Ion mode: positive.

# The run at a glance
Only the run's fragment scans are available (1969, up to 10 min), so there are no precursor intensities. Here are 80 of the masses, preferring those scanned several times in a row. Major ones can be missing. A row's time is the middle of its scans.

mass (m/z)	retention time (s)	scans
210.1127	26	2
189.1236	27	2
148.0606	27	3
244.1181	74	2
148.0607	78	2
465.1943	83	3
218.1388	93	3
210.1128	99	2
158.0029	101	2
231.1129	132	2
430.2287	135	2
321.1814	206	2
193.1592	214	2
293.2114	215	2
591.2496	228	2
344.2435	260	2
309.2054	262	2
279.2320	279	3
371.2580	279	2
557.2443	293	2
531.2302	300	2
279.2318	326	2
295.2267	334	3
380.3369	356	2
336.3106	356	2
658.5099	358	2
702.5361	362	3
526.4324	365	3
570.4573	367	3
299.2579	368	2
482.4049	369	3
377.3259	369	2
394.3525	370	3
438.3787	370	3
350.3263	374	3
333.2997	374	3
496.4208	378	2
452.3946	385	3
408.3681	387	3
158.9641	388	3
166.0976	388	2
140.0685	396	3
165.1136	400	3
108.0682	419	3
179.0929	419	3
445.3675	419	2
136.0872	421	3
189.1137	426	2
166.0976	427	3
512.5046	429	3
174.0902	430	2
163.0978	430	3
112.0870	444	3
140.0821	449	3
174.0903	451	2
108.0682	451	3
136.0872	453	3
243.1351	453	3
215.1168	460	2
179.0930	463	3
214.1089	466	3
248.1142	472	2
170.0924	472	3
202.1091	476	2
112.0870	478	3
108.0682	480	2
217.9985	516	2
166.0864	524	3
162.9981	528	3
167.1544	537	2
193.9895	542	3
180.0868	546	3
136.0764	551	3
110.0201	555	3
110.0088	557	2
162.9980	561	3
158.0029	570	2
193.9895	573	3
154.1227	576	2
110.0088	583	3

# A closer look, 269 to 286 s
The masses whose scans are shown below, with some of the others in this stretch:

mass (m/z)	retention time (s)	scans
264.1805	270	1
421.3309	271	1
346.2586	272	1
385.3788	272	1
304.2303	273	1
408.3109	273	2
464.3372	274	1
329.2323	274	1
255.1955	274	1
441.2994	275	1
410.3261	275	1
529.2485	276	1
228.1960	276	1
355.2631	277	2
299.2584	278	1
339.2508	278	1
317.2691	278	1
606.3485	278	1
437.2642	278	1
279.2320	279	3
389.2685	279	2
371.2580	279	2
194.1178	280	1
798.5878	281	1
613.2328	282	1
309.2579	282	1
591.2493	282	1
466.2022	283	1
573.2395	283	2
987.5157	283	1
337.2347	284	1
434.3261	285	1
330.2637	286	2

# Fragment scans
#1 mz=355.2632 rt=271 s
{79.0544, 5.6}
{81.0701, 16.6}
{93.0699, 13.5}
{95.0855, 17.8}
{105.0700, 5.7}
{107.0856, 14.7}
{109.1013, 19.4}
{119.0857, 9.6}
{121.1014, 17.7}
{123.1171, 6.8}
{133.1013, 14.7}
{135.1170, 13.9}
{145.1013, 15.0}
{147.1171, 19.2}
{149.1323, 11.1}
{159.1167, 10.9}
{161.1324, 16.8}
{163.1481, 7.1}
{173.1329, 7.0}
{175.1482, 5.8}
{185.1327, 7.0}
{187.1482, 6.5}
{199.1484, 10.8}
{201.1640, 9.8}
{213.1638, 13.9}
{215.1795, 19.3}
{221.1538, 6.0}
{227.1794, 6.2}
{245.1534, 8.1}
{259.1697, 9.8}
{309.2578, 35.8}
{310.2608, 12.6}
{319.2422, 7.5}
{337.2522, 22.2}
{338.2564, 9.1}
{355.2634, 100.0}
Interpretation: The ion is C24H35O2+. Likely class: Steroids and steroid derivatives. Possibly formed in the source.
Assigned peaks: 355.2634 C24H35O2+ (precursor); 337.2522 C24H33O+ (loss of H2O); 319.2422 C24H31+ (loss of 2 H2O); 309.2578 C23H33+ (loss of CH2O2); 259.1697 C17H23O2+ (loss of C7H12); 245.1534 C16H21O2+; 227.1794 C17H23+; 221.1538 C14H21O2+; 215.1795 C16H23+; 213.1638 C16H21+; 201.1640 C15H21+; 199.1484 C15H19+; 187.1482 C14H19+; 185.1327 C14H17+; 175.1482 C13H19+; 173.1329 C13H17+; 163.1481 C12H19+; 161.1324 C12H17+; 159.1167 C12H15+; 149.1323 C11H17+; 147.1171 C11H15+; 145.1013 C11H13+; 135.1170 C10H15+; 133.1013 C10H13+; 123.1171 C9H15+; 121.1014 C9H13+; 119.0857 C9H11+; 109.1013 C8H13+; 107.0856 C8H11+; 105.0700 C8H9+; 95.0855 C7H11+; 93.0699 C7H9+; 81.0701 C6H9+; 79.0544 C6H7+

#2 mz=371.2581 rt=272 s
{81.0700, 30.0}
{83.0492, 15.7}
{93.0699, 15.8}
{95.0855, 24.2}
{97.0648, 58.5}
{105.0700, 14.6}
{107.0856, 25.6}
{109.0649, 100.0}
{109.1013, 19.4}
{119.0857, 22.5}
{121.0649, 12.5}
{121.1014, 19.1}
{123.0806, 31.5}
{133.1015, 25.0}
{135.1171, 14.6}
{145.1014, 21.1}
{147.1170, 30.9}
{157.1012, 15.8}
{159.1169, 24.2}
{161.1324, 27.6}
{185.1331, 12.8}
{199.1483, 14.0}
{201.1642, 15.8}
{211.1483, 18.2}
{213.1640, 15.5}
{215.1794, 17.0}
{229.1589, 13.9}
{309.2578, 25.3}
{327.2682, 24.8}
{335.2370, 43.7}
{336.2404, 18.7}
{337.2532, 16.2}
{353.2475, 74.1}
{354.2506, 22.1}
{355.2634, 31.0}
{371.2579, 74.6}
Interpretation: The ion is C24H35O3+. Likely class: Steroids and steroid derivatives.
Assigned peaks: 371.2579 C24H35O3+ (precursor); 353.2475 C24H33O2+ (loss of H2O); 335.2370 C24H31O+ (loss of 2 H2O); 327.2682 C23H35O+ (loss of CO2); 309.2578 C23H33+ (loss of CH2O3); 229.1589 C16H21O+; 215.1794 C16H23+; 213.1640 C16H21+; 211.1483 C16H19+; 201.1642 C15H21+; 199.1483 C15H19+; 185.1331 C14H17+; 161.1324 C12H17+; 159.1169 C12H15+; 157.1012 C12H13+; 147.1170 C11H15+; 145.1014 C11H13+; 135.1171 C10H15+; 133.1015 C10H13+; 123.0806 C8H11O+; 121.1014 C9H13+; 121.0649 C8H9O+; 119.0857 C9H11+; 109.1013 C8H13+; 109.0649 C7H9O+; 107.0856 C8H11+; 105.0700 C8H9+; 97.0648 C6H9O+; 95.0855 C7H11+; 93.0699 C7H9+; 83.0492 C5H7O+; 81.0700 C6H9+

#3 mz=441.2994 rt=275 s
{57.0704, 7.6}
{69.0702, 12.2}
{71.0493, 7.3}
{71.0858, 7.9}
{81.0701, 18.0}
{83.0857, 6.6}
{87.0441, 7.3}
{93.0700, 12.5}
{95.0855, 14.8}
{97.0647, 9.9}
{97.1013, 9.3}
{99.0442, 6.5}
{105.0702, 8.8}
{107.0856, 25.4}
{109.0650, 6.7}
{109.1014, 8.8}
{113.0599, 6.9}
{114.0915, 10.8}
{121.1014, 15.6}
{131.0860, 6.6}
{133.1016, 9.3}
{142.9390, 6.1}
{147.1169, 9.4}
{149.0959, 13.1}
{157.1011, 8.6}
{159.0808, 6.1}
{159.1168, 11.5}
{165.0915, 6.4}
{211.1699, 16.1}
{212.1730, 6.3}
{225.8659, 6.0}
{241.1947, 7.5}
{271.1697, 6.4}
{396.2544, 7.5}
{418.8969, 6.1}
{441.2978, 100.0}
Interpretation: Best ion formula, uncertain: C28H41O4+.
Assigned peaks: 441.2978 C28H41O4+ (precursor); 271.1697 C18H23O2+; 241.1947 C18H25+; 211.1699 C13H23O2+; 165.0915 C10H13O2+; 159.1168 C12H15+; 159.0808 C11H11O+; 157.1011 C12H13+; 149.0959 C10H13O+; 147.1169 C11H15+; 133.1016 C10H13+; 131.0860 C10H11+; 121.1014 C9H13+; 113.0599 C6H9O2+; 109.1014 C8H13+; 109.0650 C7H9O+; 107.0856 C8H11+; 105.0702 C8H9+; 99.0442 C5H7O2+; 97.1013 C7H13+; 97.0647 C6H9O+; 95.0855 C7H11+; 93.0700 C7H9+; 87.0441 C4H7O2+; 83.0857 C6H11+; 81.0701 C6H9+; 71.0858 C5H11+; 71.0493 C4H7O+; 69.0702 C5H9+; 57.0704 C4H9+

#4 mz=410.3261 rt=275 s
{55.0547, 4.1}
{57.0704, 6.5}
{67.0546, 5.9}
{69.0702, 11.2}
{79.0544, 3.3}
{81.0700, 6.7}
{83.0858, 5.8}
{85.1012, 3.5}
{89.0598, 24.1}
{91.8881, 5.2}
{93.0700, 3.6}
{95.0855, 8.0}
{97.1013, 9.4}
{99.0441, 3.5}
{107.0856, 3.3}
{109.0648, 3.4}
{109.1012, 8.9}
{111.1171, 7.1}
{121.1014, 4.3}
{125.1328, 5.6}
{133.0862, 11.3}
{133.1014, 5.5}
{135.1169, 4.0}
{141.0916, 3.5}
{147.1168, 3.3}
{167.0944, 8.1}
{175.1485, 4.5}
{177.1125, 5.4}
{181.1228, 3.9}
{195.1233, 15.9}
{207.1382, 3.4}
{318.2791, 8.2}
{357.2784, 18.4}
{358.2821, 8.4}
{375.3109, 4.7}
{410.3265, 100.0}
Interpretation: Best ion formula, uncertain: C24H44NO4+.
Assigned peaks: 410.3265 C24H44NO4+ (precursor); 357.2784 C24H37O2+ (loss of 2 H2O + NH3); 318.2791 C21H36NO+ (loss of C3H8O3); 207.1382 C13H19O2+; 181.1228 C11H17O2+; 175.1485 C13H19+; 167.0944 C9H13NO2+•; 147.1168 C11H15+; 141.0916 C8H13O2+; 135.1169 C10H15+; 133.1014 C10H13+; 125.1328 C9H17+; 121.1014 C9H13+; 111.1171 C8H15+; 109.1012 C8H13+; 109.0648 C7H9O+; 107.0856 C8H11+; 99.0441 C5H7O2+; 97.1013 C7H13+; 95.0855 C7H11+; 93.0700 C7H9+; 85.1012 C6H13+; 83.0858 C6H11+; 81.0700 C6H9+; 79.0544 C6H7+; 69.0702 C5H9+; 67.0546 C5H7+; 57.0704 C4H9+; 55.0547 C4H7+

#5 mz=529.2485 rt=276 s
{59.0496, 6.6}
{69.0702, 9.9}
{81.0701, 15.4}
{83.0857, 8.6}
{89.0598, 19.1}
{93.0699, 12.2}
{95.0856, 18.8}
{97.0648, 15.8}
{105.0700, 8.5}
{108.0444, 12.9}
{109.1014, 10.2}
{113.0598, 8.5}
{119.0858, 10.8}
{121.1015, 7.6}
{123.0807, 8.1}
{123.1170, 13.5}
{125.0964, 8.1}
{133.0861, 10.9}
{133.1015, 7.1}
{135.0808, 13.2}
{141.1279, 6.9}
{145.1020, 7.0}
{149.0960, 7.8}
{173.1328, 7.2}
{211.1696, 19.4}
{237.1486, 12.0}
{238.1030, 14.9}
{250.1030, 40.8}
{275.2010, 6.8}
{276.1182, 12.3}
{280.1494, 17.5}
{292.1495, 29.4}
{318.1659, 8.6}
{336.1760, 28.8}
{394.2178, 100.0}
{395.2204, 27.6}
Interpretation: Fragments with one fitting formula: 173.1328 C13H17+, 149.0960 C10H13O+, 141.1279 C9H17O+, 135.0808 C9H11O+, 133.1015 C10H13+, 133.0861 C6H13O3+, 125.0964 C8H13O+, 123.1170 C9H15+, 123.0807 C8H11O+, 121.1015 C9H13+, 119.0858 C9H11+, 113.0598 C6H9O2+, 109.1014 C8H13+, 108.0444 C6H6NO+, 105.0700 C8H9+, 97.0648 C6H9O+, 95.0856 C7H11+, 93.0699 C7H9+, 89.0598 C4H9O2+, 83.0857 C6H11+, 81.0701 C6H9+, 69.0702 C5H9+, 59.0496 C3H7O+. Often a marker: 89.0598 (polyethylene glycol unit); isomers are possible.

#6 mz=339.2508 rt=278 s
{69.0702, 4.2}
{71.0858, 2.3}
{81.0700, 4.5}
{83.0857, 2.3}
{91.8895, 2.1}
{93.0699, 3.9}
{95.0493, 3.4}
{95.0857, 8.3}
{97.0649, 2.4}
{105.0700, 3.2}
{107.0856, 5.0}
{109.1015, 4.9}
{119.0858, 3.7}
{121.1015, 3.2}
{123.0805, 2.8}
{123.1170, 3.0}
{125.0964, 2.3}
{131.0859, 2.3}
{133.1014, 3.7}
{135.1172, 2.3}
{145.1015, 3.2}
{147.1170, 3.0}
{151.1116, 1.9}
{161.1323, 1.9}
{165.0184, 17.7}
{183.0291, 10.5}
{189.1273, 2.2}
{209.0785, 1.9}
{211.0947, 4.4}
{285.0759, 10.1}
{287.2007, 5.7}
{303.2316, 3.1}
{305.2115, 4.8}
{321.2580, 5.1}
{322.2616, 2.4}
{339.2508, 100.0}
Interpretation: C18H36NaO4+; most likely C18H36O4 as [M+Na]+. No structure assigned. Likely class: Fatty Acyls. This ion alone may not settle the call.
Assigned peaks: 339.2508 C18H36NaO4+ (precursor); 211.0947 C9H16NaO4+; 161.1323 C12H17+; 151.1116 C10H15O+; 147.1170 C11H15+; 145.1015 C11H13+; 135.1172 C10H15+; 133.1014 C10H13+; 131.0859 C10H11+; 125.0964 C8H13O+; 123.1170 C9H15+; 123.0805 C8H11O+; 121.1015 C9H13+; 119.0858 C9H11+; 109.1015 C8H13+; 107.0856 C8H11+; 105.0700 C8H9+; 97.0649 C6H9O+; 95.0857 C7H11+; 95.0493 C6H7O+; 93.0699 C7H9+; 83.0857 C6H11+; 81.0700 C6H9+; 71.0858 C5H11+; 69.0702 C5H9+

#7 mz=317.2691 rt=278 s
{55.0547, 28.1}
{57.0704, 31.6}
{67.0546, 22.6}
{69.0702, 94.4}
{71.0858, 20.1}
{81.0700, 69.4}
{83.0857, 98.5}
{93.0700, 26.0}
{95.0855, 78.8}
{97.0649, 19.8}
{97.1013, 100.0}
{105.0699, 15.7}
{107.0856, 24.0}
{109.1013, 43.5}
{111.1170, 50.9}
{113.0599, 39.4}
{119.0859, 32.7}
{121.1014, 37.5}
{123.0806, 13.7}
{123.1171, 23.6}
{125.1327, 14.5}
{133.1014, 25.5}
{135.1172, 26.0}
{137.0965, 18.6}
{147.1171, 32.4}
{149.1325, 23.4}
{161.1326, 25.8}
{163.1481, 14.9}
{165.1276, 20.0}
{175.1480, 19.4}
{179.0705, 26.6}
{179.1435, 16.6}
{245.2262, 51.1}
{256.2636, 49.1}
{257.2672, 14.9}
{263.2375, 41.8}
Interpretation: Appears at about the same time as scan 6, and together they fit one molecule, C18H36O4, as [M+Na]+ there and [M+H]+ here. Likely 9,10-Dihydroxystearic acid, CCCCCCCCC(O)C(O)CCCCCCCC(=O)O or a close isomer (C18H36O4, [M+H]+). Likely class: Fatty Acyls.
Assigned peaks: 263.2375 C18H31O+ (loss of 3 H2O); 245.2262 C18H29+; 165.1276 C11H17O+; 163.1481 C12H19+; 161.1326 C12H17+; 149.1325 C11H17+; 147.1171 C11H15+; 137.0965 C9H13O+; 135.1172 C10H15+; 133.1014 C10H13+; 125.1327 C9H17+; 123.1171 C9H15+; 123.0806 C8H11O+; 121.1014 C9H13+; 119.0859 C9H11+; 113.0599 C6H9O2+; 111.1170 C8H15+; 109.1013 C8H13+; 107.0856 C8H11+; 105.0699 C8H9+; 97.1013 C7H13+; 97.0649 C6H9O+; 95.0855 C7H11+; 93.0700 C7H9+; 83.0857 C6H11+; 81.0700 C6H9+; 71.0858 C5H11+; 69.0702 C5H9+; 67.0546 C5H7+; 57.0704 C4H9+; 55.0547 C4H7+

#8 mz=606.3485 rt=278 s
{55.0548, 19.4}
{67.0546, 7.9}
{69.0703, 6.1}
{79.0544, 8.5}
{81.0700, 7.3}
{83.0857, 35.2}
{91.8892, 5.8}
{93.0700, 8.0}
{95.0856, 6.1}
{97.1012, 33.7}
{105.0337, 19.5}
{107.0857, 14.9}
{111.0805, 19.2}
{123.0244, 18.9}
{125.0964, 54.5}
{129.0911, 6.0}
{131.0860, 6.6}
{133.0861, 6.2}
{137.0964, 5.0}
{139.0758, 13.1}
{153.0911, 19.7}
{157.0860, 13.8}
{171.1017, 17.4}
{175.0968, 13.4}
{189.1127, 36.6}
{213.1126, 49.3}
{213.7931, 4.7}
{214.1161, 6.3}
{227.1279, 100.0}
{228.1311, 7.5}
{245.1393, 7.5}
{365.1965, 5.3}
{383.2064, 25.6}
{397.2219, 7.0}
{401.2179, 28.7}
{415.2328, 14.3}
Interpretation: Best ion formula, uncertain: C29H52NO12+.
Assigned peaks: 415.2328 C21H35O8+; 401.2179 C20H33O8+; 397.2219 C21H33O7+; 383.2064 C20H31O7+; 245.1393 C12H21O5+; 227.1279 C12H19O4+; 213.1126 C11H17O4+; 189.1127 C9H17O4+; 175.0968 C8H15O4+; 171.1017 C9H15O3+; 157.0860 C8H13O3+; 153.0911 C9H13O2+; 139.0758 C8H11O2+; 137.0964 C9H13O+; 133.0861 C6H13O3+; 131.0860 C10H11+; 129.0911 C7H13O2+; 125.0964 C8H13O+; 111.0805 C7H11O+; 107.0857 C8H11+; 105.0337 C7H5O+; 97.1012 C7H13+; 95.0856 C7H11+; 93.0700 C7H9+; 83.0857 C6H11+; 81.0700 C6H9+; 79.0544 C6H7+; 69.0703 C5H9+; 67.0546 C5H7+; 55.0548 C4H7+

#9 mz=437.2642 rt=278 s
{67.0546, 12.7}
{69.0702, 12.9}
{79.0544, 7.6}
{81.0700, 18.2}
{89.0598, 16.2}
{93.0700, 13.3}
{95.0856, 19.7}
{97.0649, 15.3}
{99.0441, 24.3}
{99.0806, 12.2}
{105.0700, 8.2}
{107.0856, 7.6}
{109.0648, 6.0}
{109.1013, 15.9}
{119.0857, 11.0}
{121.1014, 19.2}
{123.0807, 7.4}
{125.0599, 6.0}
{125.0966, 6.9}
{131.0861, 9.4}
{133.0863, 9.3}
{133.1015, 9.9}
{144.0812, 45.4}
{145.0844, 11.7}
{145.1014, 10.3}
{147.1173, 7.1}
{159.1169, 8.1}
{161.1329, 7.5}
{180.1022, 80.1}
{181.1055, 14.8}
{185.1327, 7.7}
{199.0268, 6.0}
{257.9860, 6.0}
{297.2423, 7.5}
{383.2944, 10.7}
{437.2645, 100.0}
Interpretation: Fragments with one fitting formula: 161.1329 C12H17+, 159.1169 C12H15+, 147.1173 C11H15+, 145.1014 C11H13+, 144.0812 C10H10N+, 133.1015 C10H13+, 133.0863 C6H13O3+, 131.0861 C10H11+, 125.0966 C8H13O+, 125.0599 C7H9O2+, 123.0807 C8H11O+, 121.1014 C9H13+, 119.0857 C9H11+, 109.1013 C8H13+, 109.0648 C7H9O+, 107.0856 C8H11+, 105.0700 C8H9+, 99.0806 C6H11O+, 99.0441 C5H7O2+, 97.0649 C6H9O+, 95.0856 C7H11+, 93.0700 C7H9+, 89.0598 C4H9O2+, 81.0700 C6H9+, 79.0544 C6H7+, 69.0702 C5H9+, 67.0546 C5H7+. Often a marker: 89.0598 (polyethylene glycol unit); isomers are possible. Candidate ion formulas, none certain: C23H37N2O6+, score 0.41.

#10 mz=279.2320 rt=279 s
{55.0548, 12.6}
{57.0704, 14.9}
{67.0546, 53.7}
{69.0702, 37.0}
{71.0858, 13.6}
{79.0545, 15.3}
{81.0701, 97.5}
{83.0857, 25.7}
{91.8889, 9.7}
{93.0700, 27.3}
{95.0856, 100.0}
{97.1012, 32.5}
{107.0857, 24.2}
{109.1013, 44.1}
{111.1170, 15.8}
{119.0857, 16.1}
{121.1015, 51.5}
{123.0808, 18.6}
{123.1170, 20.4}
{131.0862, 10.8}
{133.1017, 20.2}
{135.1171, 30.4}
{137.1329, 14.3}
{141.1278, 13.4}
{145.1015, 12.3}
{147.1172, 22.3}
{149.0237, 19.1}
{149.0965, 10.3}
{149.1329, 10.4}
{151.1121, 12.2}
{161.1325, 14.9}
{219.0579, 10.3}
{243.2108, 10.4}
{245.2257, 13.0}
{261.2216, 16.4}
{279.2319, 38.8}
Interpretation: The ion is C18H31O2+. Likely class: Fatty Acyls.
Assigned peaks: 279.2319 C18H31O2+ (precursor); 261.2216 C18H29O+ (loss of H2O); 243.2108 C18H27+ (loss of 2 H2O); 161.1325 C12H17+; 151.1121 C10H15O+; 149.1329 C11H17+; 149.0965 C10H13O+; 147.1172 C11H15+; 145.1015 C11H13+; 141.1278 C9H17O+; 137.1329 C10H17+; 135.1171 C10H15+; 133.1017 C10H13+; 131.0862 C10H11+; 123.1170 C9H15+; 123.0808 C8H11O+; 121.1015 C9H13+; 119.0857 C9H11+; 111.1170 C8H15+; 109.1013 C8H13+; 107.0857 C8H11+; 97.1012 C7H13+; 95.0856 C7H11+; 93.0700 C7H9+; 83.0857 C6H11+; 81.0701 C6H9+; 79.0545 C6H7+; 71.0858 C5H11+; 69.0702 C5H9+; 67.0546 C5H7+; 57.0704 C4H9+; 55.0548 C4H7+

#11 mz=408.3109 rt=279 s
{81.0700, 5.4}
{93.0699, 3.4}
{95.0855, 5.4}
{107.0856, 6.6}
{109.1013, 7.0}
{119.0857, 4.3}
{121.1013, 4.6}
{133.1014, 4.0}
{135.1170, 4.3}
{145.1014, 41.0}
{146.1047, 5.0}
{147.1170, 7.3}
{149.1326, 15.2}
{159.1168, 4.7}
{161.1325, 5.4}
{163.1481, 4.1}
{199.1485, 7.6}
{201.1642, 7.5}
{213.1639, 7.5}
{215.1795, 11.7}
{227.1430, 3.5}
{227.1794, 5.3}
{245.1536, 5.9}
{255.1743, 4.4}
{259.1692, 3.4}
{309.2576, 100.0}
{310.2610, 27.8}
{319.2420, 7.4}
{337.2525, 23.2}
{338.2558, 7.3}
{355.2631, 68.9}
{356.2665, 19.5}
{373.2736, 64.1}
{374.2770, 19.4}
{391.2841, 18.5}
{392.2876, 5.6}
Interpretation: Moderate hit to 12-Ketolithocholic acid, CC(CCC(=O)O)C1CCC2C3CCC4CC(O)CCC4(C)C3CC(=O)C12C; C24H38O4 as [M+NH4]+. The formula is firmer than the structure. Belongs to Lipids and lipid-like molecules / Steroids and steroid derivatives.
Assigned peaks: 391.2841 C24H39O4+ (loss of NH3); 373.2736 C24H37O3+ (loss of H2O + NH3); 355.2631 C24H35O2+ (loss of 2 H2O + NH3); 337.2525 C24H33O+; 309.2576 C23H33+; 215.1795 C16H23+; 213.1639 C16H21+; 201.1642 C15H21+; 199.1485 C15H19+; 163.1481 C12H19+; 161.1325 C12H17+; 159.1168 C12H15+; 149.1326 C11H17+; 147.1170 C11H15+; 145.1014 C11H13+; 135.1170 C10H15+; 133.1014 C10H13+; 121.1013 C9H13+; 119.0857 C9H11+; 109.1013 C8H13+; 107.0856 C8H11+; 95.0855 C7H11+; 93.0699 C7H9+; 81.0700 C6H9+

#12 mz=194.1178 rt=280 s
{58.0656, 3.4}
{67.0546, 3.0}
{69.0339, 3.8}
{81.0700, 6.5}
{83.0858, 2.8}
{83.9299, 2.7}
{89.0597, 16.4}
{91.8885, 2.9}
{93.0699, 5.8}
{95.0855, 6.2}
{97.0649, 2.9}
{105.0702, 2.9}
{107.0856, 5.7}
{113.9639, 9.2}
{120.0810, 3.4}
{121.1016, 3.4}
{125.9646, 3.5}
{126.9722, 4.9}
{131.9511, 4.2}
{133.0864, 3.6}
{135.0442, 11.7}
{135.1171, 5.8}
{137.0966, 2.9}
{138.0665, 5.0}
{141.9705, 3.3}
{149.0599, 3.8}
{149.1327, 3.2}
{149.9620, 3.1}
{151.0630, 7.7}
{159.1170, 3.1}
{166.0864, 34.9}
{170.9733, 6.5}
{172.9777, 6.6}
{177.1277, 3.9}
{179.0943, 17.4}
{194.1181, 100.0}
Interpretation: C11H16NO2+; most likely C11H15NO2 as [M+H]+. No structure assigned.
Assigned peaks: 194.1181 C11H16NO2+ (precursor); 179.0943 C10H13NO2+•; 166.0864 C9H12NO2+ (loss of C2H4); 151.0630 C8H9NO2+•; 149.0599 C9H9O2+ (loss of C2H7N); 137.0966 C9H13O+ (loss of C2H3NO); 135.1171 C10H15+ (loss of CHNO2); 135.0442 C8H7O2+ (loss of C3H9N); 121.1016 C9H13+ (loss of C2H3NO2); 120.0810 C8H10N+ (loss of C3H6O2); 107.0856 C8H11+ (loss of C3H5NO2); 105.0702 C8H9+ (loss of C3H7NO2); 97.0649 C6H9O+ (loss of C5H7NO); 95.0855 C7H11+ (loss of C4H5NO2); 93.0699 C7H9+; 83.0858 C6H11+; 81.0700 C6H9+; 69.0339 C4H5O+; 67.0546 C5H7+; 58.0656 C3H8N+
Possible structures for C11H15NO2 [M+H]+ (probability): Ethyl 4-(dimethylamino)benzoate, CCOC(=O)c1ccc(N(C)C)cc1, p=0.19; ethyl 1-azaspiro[4.4]nona-1,8-diene-2-carboxylate, CCOC(=O)C1=NC2(C=CCC2)CC1, p=0.03; not listed, p=0.78

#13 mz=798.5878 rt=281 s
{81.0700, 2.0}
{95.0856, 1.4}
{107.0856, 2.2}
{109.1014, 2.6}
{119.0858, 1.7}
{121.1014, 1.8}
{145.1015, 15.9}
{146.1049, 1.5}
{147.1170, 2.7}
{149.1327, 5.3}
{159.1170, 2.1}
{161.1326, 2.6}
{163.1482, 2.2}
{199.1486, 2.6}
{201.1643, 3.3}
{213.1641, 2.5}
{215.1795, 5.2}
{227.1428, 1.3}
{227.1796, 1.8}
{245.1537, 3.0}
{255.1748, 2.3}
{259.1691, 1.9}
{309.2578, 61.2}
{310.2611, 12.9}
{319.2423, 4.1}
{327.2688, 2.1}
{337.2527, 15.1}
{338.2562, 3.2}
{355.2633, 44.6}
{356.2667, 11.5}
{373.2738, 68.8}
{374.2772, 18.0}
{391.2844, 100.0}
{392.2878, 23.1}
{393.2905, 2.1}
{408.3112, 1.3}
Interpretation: Likely 12-Ketolithocholic acid, CC(CCC(=O)O)C1CCC2C3CCC4CC(O)CCC4(C)C3CC(=O)C12C or a close isomer (C24H38O4, [2M+NH4]+). Likely class: Steroids and steroid derivatives. This ion alone may not settle the call.
Assigned peaks: 391.2844 C24H39O4+; 373.2738 C24H37O3+; 355.2633 C24H35O2+; 337.2527 C24H33O+; 319.2423 C24H31+; 309.2578 C23H33+; 215.1795 C16H23+; 149.1327 C11H17+; 145.1015 C11H13+

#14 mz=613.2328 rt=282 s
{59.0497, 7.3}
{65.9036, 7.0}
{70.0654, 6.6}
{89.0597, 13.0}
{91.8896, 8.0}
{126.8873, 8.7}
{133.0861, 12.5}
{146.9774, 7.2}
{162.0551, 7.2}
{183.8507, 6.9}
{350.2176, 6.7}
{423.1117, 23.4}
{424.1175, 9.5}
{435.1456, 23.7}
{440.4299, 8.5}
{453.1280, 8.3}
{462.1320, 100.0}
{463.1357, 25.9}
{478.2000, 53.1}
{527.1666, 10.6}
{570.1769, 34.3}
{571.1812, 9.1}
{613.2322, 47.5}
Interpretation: C33H35FN2NaO7+; most likely C33H35FN2O7 as [M+Na]+. No structure assigned. This ion alone may not settle the call.
Assigned peaks: 613.2322 C33H35FN2NaO7+ (precursor); 570.1769 C30H28FN2NaO7+•; 423.1117 C24H17FN2NaO3+; 162.0551 C9H8NO2+; 70.0654 C4H8N+; 59.0497 C3H7O+

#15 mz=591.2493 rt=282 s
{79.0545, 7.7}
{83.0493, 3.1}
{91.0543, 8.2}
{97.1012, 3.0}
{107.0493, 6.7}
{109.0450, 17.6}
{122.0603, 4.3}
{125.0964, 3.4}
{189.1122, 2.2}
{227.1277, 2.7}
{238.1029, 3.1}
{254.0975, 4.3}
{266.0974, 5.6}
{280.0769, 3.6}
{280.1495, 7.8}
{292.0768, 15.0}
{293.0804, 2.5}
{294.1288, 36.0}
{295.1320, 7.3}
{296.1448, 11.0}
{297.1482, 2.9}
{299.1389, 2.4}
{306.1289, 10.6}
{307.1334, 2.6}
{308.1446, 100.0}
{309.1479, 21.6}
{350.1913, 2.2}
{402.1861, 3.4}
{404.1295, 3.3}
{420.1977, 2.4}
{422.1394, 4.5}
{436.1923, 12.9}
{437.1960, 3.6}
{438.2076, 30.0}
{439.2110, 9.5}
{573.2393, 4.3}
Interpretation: Comes out with scan 14, and the two masses fit one molecule, C33H35FN2O7, as [M+Na]+ there and [M+H]+ here. So this ion is probably C33H36FN2O7+.
Assigned peaks: 573.2393 C33H34FN2O6+ (loss of H2O); 422.1394 C24H21FNO5+; 280.1495 C19H19FN+; 122.0603 C7H8NO+; 109.0450 C7H6F+; 107.0493 C7H7O+; 91.0543 C7H7+; 79.0545 C6H7+

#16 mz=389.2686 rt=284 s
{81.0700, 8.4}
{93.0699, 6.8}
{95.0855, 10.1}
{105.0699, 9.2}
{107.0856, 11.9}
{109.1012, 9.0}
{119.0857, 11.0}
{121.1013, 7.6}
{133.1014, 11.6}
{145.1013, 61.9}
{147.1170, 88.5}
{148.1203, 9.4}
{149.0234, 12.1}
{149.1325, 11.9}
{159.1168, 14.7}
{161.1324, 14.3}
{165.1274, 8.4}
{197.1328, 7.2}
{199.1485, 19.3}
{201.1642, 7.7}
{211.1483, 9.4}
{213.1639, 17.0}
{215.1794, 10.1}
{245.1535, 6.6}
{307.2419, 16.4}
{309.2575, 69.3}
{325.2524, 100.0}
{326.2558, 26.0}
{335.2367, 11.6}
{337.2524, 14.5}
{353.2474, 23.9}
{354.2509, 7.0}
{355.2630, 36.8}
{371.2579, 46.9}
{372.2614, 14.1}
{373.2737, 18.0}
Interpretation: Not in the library, but it fragments like 12-Ketolithocholic acid (CC(CCC(=O)O)C1CCC2C3CCC4CC(O)CCC4(C)C3CC(=O)C12C) offset by -2.0157 = -H2. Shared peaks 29, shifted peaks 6. So [M+H]+ of C24H36O4. The scaffold is a hypothesis.
Assigned peaks: 371.2579 C24H35O3+ (loss of H2O); 353.2474 C24H33O2+ (loss of 2 H2O); 335.2367 C24H31O+ (loss of 3 H2O); 325.2524 C23H33O+ (loss of CH2O2 + H2O); 309.2575 C23H33+ (loss of CH4O4); 307.2419 C23H31+; 245.1535 C16H21O2+; 215.1794 C16H23+; 213.1639 C16H21+; 211.1483 C16H19+; 201.1642 C15H21+; 199.1485 C15H19+; 197.1328 C15H17+; 161.1324 C12H17+; 159.1168 C12H15+; 149.1325 C11H17+; 147.1170 C11H15+; 145.1013 C11H13+; 133.1014 C10H13+; 121.1013 C9H13+; 119.0857 C9H11+; 109.1012 C8H13+; 107.0856 C8H11+; 105.0699 C8H9+; 95.0855 C7H11+; 93.0699 C7H9+; 81.0700 C6H9+

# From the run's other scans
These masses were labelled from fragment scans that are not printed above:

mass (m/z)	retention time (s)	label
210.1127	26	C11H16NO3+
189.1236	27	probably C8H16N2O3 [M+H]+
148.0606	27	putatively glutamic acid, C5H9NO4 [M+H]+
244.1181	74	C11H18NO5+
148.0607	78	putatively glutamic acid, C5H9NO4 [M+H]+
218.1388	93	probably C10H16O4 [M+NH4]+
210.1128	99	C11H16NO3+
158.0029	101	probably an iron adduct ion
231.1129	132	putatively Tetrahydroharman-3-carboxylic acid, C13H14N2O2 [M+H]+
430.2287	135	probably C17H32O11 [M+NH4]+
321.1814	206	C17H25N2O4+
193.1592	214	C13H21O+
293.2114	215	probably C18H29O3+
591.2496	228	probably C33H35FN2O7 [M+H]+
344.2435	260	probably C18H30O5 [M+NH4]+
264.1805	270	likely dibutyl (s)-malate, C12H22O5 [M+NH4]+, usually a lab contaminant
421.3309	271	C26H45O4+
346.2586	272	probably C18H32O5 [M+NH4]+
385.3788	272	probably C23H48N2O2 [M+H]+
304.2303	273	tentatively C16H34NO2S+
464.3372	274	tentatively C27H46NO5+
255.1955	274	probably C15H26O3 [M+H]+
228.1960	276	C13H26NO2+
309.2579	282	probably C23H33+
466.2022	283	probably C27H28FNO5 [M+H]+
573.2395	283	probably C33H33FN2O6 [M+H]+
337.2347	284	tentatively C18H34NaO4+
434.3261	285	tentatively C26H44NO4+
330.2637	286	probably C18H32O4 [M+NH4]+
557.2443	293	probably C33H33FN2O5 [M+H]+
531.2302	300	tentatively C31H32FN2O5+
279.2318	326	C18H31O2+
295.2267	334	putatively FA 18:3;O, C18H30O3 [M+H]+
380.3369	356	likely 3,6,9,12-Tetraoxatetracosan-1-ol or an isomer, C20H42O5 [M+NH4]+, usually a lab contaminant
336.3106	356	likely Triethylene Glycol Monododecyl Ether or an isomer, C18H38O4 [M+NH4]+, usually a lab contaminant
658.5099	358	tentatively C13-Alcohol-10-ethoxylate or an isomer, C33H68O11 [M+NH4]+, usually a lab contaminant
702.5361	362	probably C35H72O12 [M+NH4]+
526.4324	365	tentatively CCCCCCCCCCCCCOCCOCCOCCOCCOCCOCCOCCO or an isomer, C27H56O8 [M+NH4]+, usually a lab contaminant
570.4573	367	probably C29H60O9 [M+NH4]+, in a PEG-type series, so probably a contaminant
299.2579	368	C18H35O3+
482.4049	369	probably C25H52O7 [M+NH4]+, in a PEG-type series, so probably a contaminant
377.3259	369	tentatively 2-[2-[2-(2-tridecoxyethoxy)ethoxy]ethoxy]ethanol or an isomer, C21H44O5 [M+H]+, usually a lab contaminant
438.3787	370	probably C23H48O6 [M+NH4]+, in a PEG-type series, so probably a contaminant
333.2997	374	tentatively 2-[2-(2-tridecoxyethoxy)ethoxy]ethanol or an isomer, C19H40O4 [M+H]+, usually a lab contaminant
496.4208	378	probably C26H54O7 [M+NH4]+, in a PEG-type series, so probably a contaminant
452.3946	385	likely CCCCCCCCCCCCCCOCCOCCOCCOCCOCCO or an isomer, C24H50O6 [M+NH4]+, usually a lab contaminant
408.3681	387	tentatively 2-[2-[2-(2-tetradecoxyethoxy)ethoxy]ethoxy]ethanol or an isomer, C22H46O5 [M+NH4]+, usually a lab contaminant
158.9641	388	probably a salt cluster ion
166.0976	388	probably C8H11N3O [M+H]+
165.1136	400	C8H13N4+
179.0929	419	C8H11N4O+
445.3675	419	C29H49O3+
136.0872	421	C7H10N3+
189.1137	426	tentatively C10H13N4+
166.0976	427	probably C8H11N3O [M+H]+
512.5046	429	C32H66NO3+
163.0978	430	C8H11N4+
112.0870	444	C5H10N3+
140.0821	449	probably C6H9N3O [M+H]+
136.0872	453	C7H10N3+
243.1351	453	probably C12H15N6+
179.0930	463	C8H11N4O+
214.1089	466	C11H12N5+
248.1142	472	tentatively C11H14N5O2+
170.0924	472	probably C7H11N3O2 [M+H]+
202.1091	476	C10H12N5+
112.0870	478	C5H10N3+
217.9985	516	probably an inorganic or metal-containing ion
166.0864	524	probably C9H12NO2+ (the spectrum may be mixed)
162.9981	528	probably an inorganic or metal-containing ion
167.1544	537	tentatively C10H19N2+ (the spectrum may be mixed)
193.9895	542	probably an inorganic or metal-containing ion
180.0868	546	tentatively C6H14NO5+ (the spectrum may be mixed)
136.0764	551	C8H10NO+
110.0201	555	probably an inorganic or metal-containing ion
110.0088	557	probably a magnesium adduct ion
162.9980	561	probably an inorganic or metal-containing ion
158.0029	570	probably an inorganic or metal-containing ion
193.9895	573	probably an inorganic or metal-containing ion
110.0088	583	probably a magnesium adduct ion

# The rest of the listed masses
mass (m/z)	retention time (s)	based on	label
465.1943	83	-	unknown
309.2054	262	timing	probably [M+H-H2O]+ of the molecule that gives 344.2435 (C18H30O5)
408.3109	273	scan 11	tentatively 12-Ketolithocholic acid or an isomer, C24H38O4 [M+NH4]+
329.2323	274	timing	probably [M+H]+ of the molecule that gives 346.2586 (C18H32O5)
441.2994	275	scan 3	tentatively C28H41O4+
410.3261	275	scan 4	tentatively C24H44NO4+
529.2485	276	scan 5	unknown
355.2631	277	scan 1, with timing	probably [M+H-2H2O]+ of the molecule that gives 798.5878 (likely 12-Ketolithocholic acid or an isomer)
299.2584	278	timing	probably [M+H-H2O]+ of the molecule that gives 317.2691 (likely 9,10-Dihydroxystearic acid or an isomer)
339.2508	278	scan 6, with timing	probably [M+Na]+ of the molecule that gives 317.2691 (likely 9,10-Dihydroxystearic acid or an isomer)
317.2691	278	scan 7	likely 9,10-Dihydroxystearic acid or an isomer, C18H36O4 [M+H]+
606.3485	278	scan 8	tentatively C29H52NO12+
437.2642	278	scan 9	unknown
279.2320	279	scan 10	C18H31O2+
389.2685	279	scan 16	probably C24H36O4 [M+H]+
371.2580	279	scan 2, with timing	probably [M+H-H2O]+ of the molecule that gives 389.2685 (C24H36O4)
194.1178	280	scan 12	probably C11H15NO2 [M+H]+
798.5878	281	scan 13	likely 12-Ketolithocholic acid or an isomer, C24H38O4 [2M+NH4]+
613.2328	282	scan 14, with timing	probably [M+Na]+ of the molecule that gives 591.2493 (C33H35FN2O7)
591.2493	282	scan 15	probably C33H35FN2O7 [M+H]+
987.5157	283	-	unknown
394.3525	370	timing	probably [M+NH4]+ of the molecule that gives 377.3259 (C21H44O5), usually a lab contaminant
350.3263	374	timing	probably [M+NH4]+ of the molecule that gives 333.2997 (tentatively 2-[2-(2-tridecoxyethoxy)ethoxy]ethanol or an isomer), usually a lab contaminant
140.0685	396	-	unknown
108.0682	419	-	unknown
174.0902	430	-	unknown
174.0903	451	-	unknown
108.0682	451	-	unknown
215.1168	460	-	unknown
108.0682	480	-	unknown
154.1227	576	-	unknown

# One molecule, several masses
- At 260 s, 2 masses probably come from one molecule, C18H30O5: 344.2435 [M+NH4]+ and 309.2054 [M+H-H2O]+.
- At 272 s, 2 masses probably come from one molecule, C18H32O5: 346.2586 [M+NH4]+ and 329.2323 [M+H]+.
- At 278 s, 3 masses probably come from one molecule, likely 9,10-Dihydroxystearic acid or an isomer (C18H36O4): 317.2691 [M+H]+, 339.2508 [M+Na]+ and 299.2584 [M+H-H2O]+.
- At 279 s, 2 masses probably come from one molecule, C24H36O4: 389.2685 [M+H]+ and 371.2580 [M+H-H2O]+.
- At 281 s, 2 masses probably come from one molecule, likely 12-Ketolithocholic acid or an isomer (C24H38O4): 798.5878 [2M+NH4]+ and 355.2631 [M+H-2H2O]+.
- At 282 s, 2 masses probably come from one molecule, C33H35FN2O7: 591.2493 [M+H]+ and 613.2328 [M+Na]+.
- At 369 s, 2 masses probably come from one molecule, tentatively 2-[2-[2-(2-tridecoxyethoxy)ethoxy]ethoxy]ethanol or an isomer (C21H44O5), usually a lab contaminant: 377.3259 [M+H]+ and 394.3525 [M+NH4]+.
- At 374 s, 2 masses probably come from one molecule, tentatively 2-[2-(2-tridecoxyethoxy)ethoxy]ethanol or an isomer (C19H40O4), usually a lab contaminant: 333.2997 [M+H]+ and 350.3263 [M+NH4]+.